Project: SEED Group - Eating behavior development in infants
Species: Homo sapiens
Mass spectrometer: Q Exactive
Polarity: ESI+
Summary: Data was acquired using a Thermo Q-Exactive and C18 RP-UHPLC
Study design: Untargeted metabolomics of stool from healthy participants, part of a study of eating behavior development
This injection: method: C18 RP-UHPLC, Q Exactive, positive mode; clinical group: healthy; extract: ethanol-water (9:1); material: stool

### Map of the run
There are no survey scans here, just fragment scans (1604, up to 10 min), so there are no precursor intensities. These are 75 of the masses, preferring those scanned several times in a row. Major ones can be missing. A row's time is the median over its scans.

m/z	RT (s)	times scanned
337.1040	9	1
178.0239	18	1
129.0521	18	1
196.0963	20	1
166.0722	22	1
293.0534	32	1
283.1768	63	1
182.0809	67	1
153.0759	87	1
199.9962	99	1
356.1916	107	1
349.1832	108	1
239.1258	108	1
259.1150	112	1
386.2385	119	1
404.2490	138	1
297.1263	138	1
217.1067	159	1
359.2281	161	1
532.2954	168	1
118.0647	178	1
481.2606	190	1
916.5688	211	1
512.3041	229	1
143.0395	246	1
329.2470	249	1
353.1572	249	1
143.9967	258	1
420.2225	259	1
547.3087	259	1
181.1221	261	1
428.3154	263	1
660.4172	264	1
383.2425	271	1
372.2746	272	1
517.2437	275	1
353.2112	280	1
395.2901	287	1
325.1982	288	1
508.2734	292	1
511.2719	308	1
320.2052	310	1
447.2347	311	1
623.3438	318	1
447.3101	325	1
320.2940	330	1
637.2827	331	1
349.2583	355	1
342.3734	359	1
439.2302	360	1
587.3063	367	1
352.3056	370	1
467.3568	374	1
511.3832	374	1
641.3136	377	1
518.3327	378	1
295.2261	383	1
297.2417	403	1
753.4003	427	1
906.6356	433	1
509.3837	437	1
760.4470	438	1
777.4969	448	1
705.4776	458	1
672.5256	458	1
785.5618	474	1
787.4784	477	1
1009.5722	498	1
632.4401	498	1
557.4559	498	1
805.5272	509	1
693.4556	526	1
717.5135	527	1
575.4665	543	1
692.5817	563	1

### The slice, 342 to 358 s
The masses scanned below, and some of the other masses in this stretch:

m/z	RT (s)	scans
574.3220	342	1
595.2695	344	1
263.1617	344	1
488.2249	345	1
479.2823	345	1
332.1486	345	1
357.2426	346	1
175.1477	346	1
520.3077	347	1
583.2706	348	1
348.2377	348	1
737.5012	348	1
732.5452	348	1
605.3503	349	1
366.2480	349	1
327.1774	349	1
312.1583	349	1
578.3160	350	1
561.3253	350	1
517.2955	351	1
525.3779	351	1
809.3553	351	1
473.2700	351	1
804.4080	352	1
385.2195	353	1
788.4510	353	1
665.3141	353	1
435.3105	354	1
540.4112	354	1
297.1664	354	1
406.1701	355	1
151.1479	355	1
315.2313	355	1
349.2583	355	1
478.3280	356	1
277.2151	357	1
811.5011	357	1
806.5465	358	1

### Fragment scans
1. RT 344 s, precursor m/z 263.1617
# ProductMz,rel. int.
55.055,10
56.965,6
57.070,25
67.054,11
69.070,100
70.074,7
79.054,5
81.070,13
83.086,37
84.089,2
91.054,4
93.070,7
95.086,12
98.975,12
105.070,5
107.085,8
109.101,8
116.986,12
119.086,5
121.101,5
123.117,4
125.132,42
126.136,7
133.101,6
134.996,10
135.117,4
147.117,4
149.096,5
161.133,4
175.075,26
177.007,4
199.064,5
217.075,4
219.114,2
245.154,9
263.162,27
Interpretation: Ion formula probably C14H24NaO3+. Another ion of the same compound would help confirm this.
Fragment ions: 55.055: C4H7+ | 57.070: C4H9+ | 67.054: C5H7+ | 69.070: C5H9+ | 79.054: C6H7+ | 81.070: C6H9+ | 83.086: C6H11+ | 93.070: C7H9+ | 95.086: C7H11+ | 105.070: C8H9+ | 107.085: C8H11+ | 109.101: C8H13+ | 119.086: C9H11+ | 123.117: C9H15+ | 125.132: C9H17+ | 135.117: C10H15+ | 147.117: C11H15+ | 149.096: C10H13O+ | 263.162: C14H24NaO3+ (precursor)

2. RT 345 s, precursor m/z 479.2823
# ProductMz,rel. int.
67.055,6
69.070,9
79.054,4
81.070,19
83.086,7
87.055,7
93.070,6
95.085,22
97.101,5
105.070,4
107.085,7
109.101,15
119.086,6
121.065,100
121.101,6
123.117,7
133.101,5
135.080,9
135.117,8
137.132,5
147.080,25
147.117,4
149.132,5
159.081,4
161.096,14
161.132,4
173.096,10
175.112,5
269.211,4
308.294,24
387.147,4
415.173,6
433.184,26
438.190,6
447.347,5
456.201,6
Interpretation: Small ions: 137.132 C10H17+, 135.117 C10H15+, 135.080 C9H11O+, 123.117 C9H15+, 121.065 C8H9O+, 119.086 C9H11+, 109.101 C8H13+, 107.085 C8H11+, 95.085 C7H11+, 93.070 C7H9+, 87.055 C3H7N2O+, 83.086 C6H11+, 81.070 C6H9+, 69.070 C5H9+, 67.055 C5H7+. Candidate ion formulas, none certain: C30H40ClN2O+ 0.09. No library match.

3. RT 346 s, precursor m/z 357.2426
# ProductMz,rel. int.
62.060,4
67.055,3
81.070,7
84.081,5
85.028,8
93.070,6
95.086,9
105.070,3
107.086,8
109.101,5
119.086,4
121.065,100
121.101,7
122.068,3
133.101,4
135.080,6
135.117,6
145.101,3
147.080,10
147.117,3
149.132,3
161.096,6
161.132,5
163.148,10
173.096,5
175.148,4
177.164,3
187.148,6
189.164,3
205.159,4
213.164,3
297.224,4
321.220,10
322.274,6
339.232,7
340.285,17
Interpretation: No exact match. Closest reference: Methandrostenolone, CC12C=CC(=O)C=C1CCC1C2CCC2(C)C1CCC2(C)O ([M+H]+ 301.2162), shifted by +56.0262 (+C3H4O). Likely C23H32O3, observed as [M+H]+. Treat the relationship as a lead only.
Fragment ions: 67.055: C5H7+ | 81.070: C6H9+ | 93.070: C7H9+ | 95.086: C7H11+ | 105.070: C8H9+ | 107.086: C8H11+ | 109.101: C8H13+ | 119.086: C9H11+ | 121.065: C8H9O+ | 135.080: C9H11O+ | 135.117: C10H15+ | 147.080: C10H11O+ | 147.117: C11H15+ | 149.132: C11H17+ | 161.096: C11H13O+ | 161.132: C12H17+ | 163.148: C12H19+ | 173.096: C12H13O+ | 175.148: C13H19+ | 205.159: C14H21O+ | 339.232: C23H31O2+ (loss of H2O)

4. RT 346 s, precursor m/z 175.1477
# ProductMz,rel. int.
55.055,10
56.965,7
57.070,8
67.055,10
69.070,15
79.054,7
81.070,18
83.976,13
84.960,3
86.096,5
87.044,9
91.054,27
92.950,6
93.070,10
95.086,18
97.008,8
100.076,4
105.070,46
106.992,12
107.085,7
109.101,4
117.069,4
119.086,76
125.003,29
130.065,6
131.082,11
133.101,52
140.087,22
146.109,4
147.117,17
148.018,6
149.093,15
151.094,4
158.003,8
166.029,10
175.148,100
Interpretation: The ion is C13H19+.
Candidates for C13H20O [M+H-H2O]+, with the chance of each: 2,5,5-trimethyl-1,3,6,7-tetrahydronaphthalen-2-ol, CC1(O)CC=C2C(=CCCC2(C)C)C1: 0.08 | 1,4,4,7a-tetramethyl-2,4,5,7a-tetrahydro-1H-inden-2-ol, CC1C(O)C=C2C(C)(C)CC=CC21C: 0.04 | not listed: 0.88
Fragment ions: 55.055: C4H7+ | 57.070: C4H9+ | 67.055: C5H7+ | 69.070: C5H9+ | 79.054: C6H7+ (loss of C7H12) | 81.070: C6H9+ (loss of C7H10) | 91.054: C7H7+ (loss of C6H12) | 93.070: C7H9+ (loss of C6H10) | 95.086: C7H11+ (loss of C6H8) | 105.070: C8H9+ (loss of C5H10) | 107.085: C8H11+ (loss of C5H8) | 109.101: C8H13+ (loss of C5H6) | 117.069: C9H9+ (loss of C4H10) | 119.086: C9H11+ (loss of C4H8) | 147.117: C11H15+ (loss of C2H4) | 175.148: C13H19+ (precursor)

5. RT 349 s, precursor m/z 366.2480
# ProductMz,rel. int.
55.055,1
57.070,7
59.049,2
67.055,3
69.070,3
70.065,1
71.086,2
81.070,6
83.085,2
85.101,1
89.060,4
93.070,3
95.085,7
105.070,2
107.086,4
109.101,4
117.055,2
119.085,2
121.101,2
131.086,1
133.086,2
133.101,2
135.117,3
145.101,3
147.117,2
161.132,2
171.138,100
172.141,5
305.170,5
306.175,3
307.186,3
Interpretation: The ion is C17H36NO7+. Another ion of the same compound would help confirm this.
Fragment ions: 57.070: C4H9+ | 81.070: C6H9+ | 95.085: C7H11+ | 109.101: C8H13+ | 171.138: C10H19O2+

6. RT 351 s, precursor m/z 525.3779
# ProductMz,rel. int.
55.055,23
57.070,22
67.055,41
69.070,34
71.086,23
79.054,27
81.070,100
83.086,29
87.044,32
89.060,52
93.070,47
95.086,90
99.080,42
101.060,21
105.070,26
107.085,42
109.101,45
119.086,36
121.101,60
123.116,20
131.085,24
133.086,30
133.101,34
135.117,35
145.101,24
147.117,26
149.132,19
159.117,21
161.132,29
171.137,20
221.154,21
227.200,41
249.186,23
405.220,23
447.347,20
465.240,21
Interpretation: Ion formula probably C30H53O7+.
Candidates for C30H52O7 [M+H]+, with the chance of each: Cubensic acid, CCC(C)CC(C=C(C)C(O)C(C)C=CC(O)C(C)C=CC(O)C(C)C=C(C)C(O)C(C)C(=O)O)CO: 0.10 | not listed: 0.90
Fragment ions: 55.055: C4H7+ | 57.070: C4H9+ | 67.055: C5H7+ | 69.070: C5H9+ | 71.086: C5H11+ | 79.054: C6H7+ | 81.070: C6H9+ | 83.086: C6H11+ | 87.044: C4H7O2+ | 93.070: C7H9+ | 95.086: C7H11+ | 99.080: C6H11O+ | 101.060: C5H9O2+ | 105.070: C8H9+ | 107.085: C8H11+ | 109.101: C8H13+ | 119.086: C9H11+ | 123.116: C9H15+ | 131.085: C10H11+ | 135.117: C10H15+ | 145.101: C11H13+ | 147.117: C11H15+ | 149.132: C11H17+ | 159.117: C12H15+ | 161.132: C12H17+ | 171.137: C10H19O2+ | 221.154: C14H21O2+ | 227.200: C14H27O2+ | 249.186: C16H25O2+ | 447.347: C28H47O4+ (loss of C2H6O3)

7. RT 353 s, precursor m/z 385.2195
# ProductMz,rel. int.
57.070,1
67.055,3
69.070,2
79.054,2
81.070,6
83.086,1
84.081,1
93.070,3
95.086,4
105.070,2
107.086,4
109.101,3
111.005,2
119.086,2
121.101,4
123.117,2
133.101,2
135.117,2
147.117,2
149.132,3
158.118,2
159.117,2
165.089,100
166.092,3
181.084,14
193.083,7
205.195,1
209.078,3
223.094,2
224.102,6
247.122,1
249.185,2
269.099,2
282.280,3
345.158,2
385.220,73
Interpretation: Small ions: 81.070 C6H9+. Candidate ion formulas, none certain: C18H34NaO7+ 0.09. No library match.

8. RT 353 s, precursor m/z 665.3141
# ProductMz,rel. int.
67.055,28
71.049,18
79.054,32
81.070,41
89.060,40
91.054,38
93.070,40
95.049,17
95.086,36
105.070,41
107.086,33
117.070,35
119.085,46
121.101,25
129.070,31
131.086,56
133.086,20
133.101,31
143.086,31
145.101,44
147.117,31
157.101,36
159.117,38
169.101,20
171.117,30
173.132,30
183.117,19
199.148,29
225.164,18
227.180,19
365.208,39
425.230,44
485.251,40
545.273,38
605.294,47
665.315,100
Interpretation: Ion C32H50NaO13+, likely [M+Na]+ of C32H50O13; structure open. Another ion of the same compound would help confirm this.
Fragment ions: 67.055: C5H7+ | 71.049: C4H7O+ | 79.054: C6H7+ | 81.070: C6H9+ | 89.060: C4H9O2+ | 91.054: C7H7+ | 93.070: C7H9+ | 95.049: C6H7O+ | 95.086: C7H11+ | 105.070: C8H9+ | 107.086: C8H11+ | 117.070: C9H9+ | 119.085: C9H11+ | 129.070: C10H9+ | 131.086: C10H11+ | 143.086: C11H11+ | 145.101: C11H13+ | 147.117: C11H15+ | 157.101: C12H13+ | 159.117: C12H15+ | 169.101: C13H13+ | 171.117: C13H15+ | 173.132: C13H17+ | 183.117: C14H15+ | 199.148: C15H19+ | 225.164: C17H21+ | 227.180: C17H23+ | 365.208: C22H30NaO3+ | 425.230: C24H34NaO5+ | 485.251: C26H38NaO7+ | 605.294: C30H46NaO11+ (loss of C2H4O2) | 665.315: C32H50NaO13+ (precursor)

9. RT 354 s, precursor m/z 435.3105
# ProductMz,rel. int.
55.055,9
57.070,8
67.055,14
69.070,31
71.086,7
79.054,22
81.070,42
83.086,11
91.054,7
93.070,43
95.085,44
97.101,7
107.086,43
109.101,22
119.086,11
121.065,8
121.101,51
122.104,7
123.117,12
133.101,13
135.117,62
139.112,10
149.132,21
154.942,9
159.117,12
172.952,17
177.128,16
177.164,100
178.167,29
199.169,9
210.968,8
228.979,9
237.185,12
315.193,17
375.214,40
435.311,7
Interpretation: Candidate ion formulas, none certain: C26H43O5+ 0.66. If C26H43O5+: fragments: 237.185 C15H25O2+, 199.169 C12H23O2+, 177.164 C13H21+, 177.128 C12H17O+, 159.117 C12H15+, 149.132 C11H17+, 139.112 C9H15O+, 135.117 C10H15+, 123.117 C9H15+, 121.065 C8H9O+, 119.086 C9H11+, 109.101 C8H13+, 107.086 C8H11+, 97.101 C7H13+, 95.085 C7H11+, 93.070 C7H9+, 91.054 C7H7+, 83.086 C6H11+, 81.070 C6H9+, 79.054 C6H7+, 71.086 C5H11+, 69.070 C5H9+, 67.055 C5H7+, 57.070 C4H9+, 55.055 C4H7+. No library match.

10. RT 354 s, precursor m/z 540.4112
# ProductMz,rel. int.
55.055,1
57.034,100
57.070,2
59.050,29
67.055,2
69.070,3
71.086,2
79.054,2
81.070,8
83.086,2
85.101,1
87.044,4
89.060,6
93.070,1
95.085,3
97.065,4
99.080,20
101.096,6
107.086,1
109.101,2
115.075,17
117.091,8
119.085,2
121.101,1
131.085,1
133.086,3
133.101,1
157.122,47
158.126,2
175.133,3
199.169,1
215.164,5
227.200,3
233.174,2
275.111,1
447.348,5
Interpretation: Ion formula probably C27H58NO9+. A better scan would help confirm this.
Candidates for C27H54O9 [M+NH4]+, with the chance of each: C=CCOCC(C)OCC(C)OCC(C)OCC(C)OCC(C)OCC(C)OCC(C)OCC(C)O (in silico): 0.06 | C=CCOC(C)COC(C)COC(C)COC(C)COC(C)COC(C)COC(C)COC(C)CO (in silico): 0.04 | not listed: 0.90
Fragment ions: 57.034: C3H5O+ | 59.050: C3H7O+ | 81.070: C6H9+ | 89.060: C4H9O2+ | 99.080: C6H11O+ | 101.096: C6H13O+ | 115.075: C6H11O2+ | 117.091: C6H13O2+ | 157.122: C9H17O2+ | 215.164: C12H23O3+

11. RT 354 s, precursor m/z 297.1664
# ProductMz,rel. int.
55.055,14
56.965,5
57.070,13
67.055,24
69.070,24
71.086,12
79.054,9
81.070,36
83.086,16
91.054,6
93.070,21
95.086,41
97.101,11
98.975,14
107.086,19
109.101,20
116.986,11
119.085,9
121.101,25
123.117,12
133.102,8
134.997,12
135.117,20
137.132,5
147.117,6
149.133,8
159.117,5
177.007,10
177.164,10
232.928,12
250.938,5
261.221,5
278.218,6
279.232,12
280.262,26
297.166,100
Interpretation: Reads as inorganic or metal-containing ion. A better scan would help confirm this.

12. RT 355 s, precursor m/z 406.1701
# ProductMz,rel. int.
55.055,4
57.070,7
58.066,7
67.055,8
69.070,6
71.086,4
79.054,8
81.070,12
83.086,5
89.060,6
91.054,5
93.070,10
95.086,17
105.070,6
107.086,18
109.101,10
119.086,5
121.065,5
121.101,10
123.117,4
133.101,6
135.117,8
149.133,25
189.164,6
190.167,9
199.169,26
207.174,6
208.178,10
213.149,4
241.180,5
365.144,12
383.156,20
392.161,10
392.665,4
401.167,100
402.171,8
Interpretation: Small ions: 149.133 C11H17+, 135.117 C10H15+, 121.065 C8H9O+, 109.101 C8H13+, 107.086 C8H11+, 105.070 C8H9+, 95.086 C7H11+, 93.070 C7H9+, 89.060 C4H9O2+, 81.070 C6H9+, 79.054 C6H7+, 69.070 C5H9+, 67.055 C5H7+, 58.066 C3H8N+, 57.070 C4H9+. Formula: undetermined. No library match.

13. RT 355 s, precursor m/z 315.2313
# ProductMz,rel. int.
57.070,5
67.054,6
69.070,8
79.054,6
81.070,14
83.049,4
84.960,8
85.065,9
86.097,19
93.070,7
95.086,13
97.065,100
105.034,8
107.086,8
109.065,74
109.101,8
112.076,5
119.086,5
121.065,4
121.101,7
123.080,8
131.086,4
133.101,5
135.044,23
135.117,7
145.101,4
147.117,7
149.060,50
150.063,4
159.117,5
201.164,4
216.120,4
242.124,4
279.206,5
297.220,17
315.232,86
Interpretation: Losses from the precursor: H2O to 297.220. Small ions: 147.117 C11H15+, 135.117 C10H15+, 123.080 C8H11O+, 109.101 C8H13+, 109.065 C7H9O+, 107.086 C8H11+, 97.065 C6H9O+, 95.086 C7H11+, 93.070 C7H9+, 86.097 C5H12N+, 85.065 C5H9O+, 81.070 C6H9+, 79.054 C6H7+, 69.070 C5H9+, 67.054 C5H7+, 57.070 C4H9+. Formula: undetermined. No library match.

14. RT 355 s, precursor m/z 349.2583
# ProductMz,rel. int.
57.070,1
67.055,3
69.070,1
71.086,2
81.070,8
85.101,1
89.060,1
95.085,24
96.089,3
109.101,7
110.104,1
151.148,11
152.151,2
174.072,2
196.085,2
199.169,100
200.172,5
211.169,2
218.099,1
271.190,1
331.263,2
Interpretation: Likely 2-[2-[2-(2-hydroxyethoxy)ethoxy]ethoxy]ethyl decanoate, CCCCCCCCCC(=O)OCCOCCOCCOCCO (C18H36O6, [M+H]+). Likely class: Fatty Acyls.
Candidates for C18H36O6 [M+H]+, with the chance of each: 2-[2-[2-(2-hydroxyethoxy)ethoxy]ethoxy]ethyl decanoate, CCCCCCCCCC(=O)OCCOCCOCCOCCO: 0.71 | not listed: 0.29
Fragment ions: 81.070: C6H9+ | 95.085: C7H11+ | 109.101: C8H13+ | 151.148: C11H19+ | 199.169: C12H23O2+

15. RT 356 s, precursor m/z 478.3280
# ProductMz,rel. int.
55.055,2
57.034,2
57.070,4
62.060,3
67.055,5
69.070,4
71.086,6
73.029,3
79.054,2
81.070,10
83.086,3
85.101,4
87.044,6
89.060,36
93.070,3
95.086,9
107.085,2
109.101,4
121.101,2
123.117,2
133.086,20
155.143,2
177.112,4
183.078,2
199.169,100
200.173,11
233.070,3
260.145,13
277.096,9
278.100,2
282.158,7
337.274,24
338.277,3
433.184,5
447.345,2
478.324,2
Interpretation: Small ions: 95.086 C7H11+, 89.060 C4H9O2+, 87.044 C4H7O2+, 81.070 C6H9+, 71.086 C5H11+, 67.055 C5H7+. Candidate ion formulas, none certain: C24H49NO6P+ 0.43. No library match.

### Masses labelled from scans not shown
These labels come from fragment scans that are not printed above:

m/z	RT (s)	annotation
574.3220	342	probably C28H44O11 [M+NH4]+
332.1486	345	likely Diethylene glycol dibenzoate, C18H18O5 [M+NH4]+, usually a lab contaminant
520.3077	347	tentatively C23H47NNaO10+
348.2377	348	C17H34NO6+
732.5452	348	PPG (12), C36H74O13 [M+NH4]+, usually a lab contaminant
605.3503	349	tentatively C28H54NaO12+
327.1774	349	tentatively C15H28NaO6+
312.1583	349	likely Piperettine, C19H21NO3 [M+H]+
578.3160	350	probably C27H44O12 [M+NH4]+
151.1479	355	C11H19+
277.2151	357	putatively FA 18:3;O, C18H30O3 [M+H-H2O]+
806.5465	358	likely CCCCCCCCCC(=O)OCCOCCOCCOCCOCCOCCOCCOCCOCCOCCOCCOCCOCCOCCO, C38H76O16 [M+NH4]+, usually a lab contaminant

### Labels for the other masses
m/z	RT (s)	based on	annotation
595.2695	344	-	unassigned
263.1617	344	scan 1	tentatively C14H24NaO3+
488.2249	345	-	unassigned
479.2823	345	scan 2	unassigned
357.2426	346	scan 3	probably C23H32O3 [M+H]+
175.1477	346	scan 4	C13H19+
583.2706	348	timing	probably [M+Na]+ of the molecule that gives 578.3160 (C27H44O12)
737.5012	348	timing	probably [M+Na]+ of the molecule that gives 732.5452 (PPG (12)), usually a lab contaminant
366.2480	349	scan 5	probably C17H36NO7+
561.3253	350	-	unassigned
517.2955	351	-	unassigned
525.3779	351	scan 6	tentatively C30H53O7+
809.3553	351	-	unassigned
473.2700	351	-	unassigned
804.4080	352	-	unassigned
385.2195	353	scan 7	unassigned
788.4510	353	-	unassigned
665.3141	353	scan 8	probably C32H50O13 [M+Na]+
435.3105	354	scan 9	unassigned
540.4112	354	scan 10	tentatively C27H58NO9+
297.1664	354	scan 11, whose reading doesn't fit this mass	unassigned
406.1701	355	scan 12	unassigned
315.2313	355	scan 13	unassigned
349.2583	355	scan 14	likely 2-[2-[2-(2-hydroxyethoxy)ethoxy]ethoxy]ethyl decanoate, C18H36O6 [M+H]+, usually a lab contaminant
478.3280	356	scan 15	unassigned
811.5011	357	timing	probably [M+Na]+ of the molecule that gives 806.5465 (C38H76O16), usually a lab contaminant

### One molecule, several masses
- At 348 s, 2 masses probably come from one molecule, PPG (12) (C36H74O13), usually a lab contaminant: 732.5452 [M+NH4]+ and 737.5012 [M+Na]+.
- At 350 s, 2 masses probably come from one molecule, C27H44O12: 578.3160 [M+NH4]+ and 583.2706 [M+Na]+.
- At 358 s, 2 masses probably come from one molecule, likely CCCCCCCCCC(=O)OCCOCCOCCOCCOCCOCCOCCOCCOCCOCCOCCOCCOCCOCCO (C38H76O16), usually a lab contaminant: 806.5465 [M+NH4]+ and 811.5011 [M+Na]+.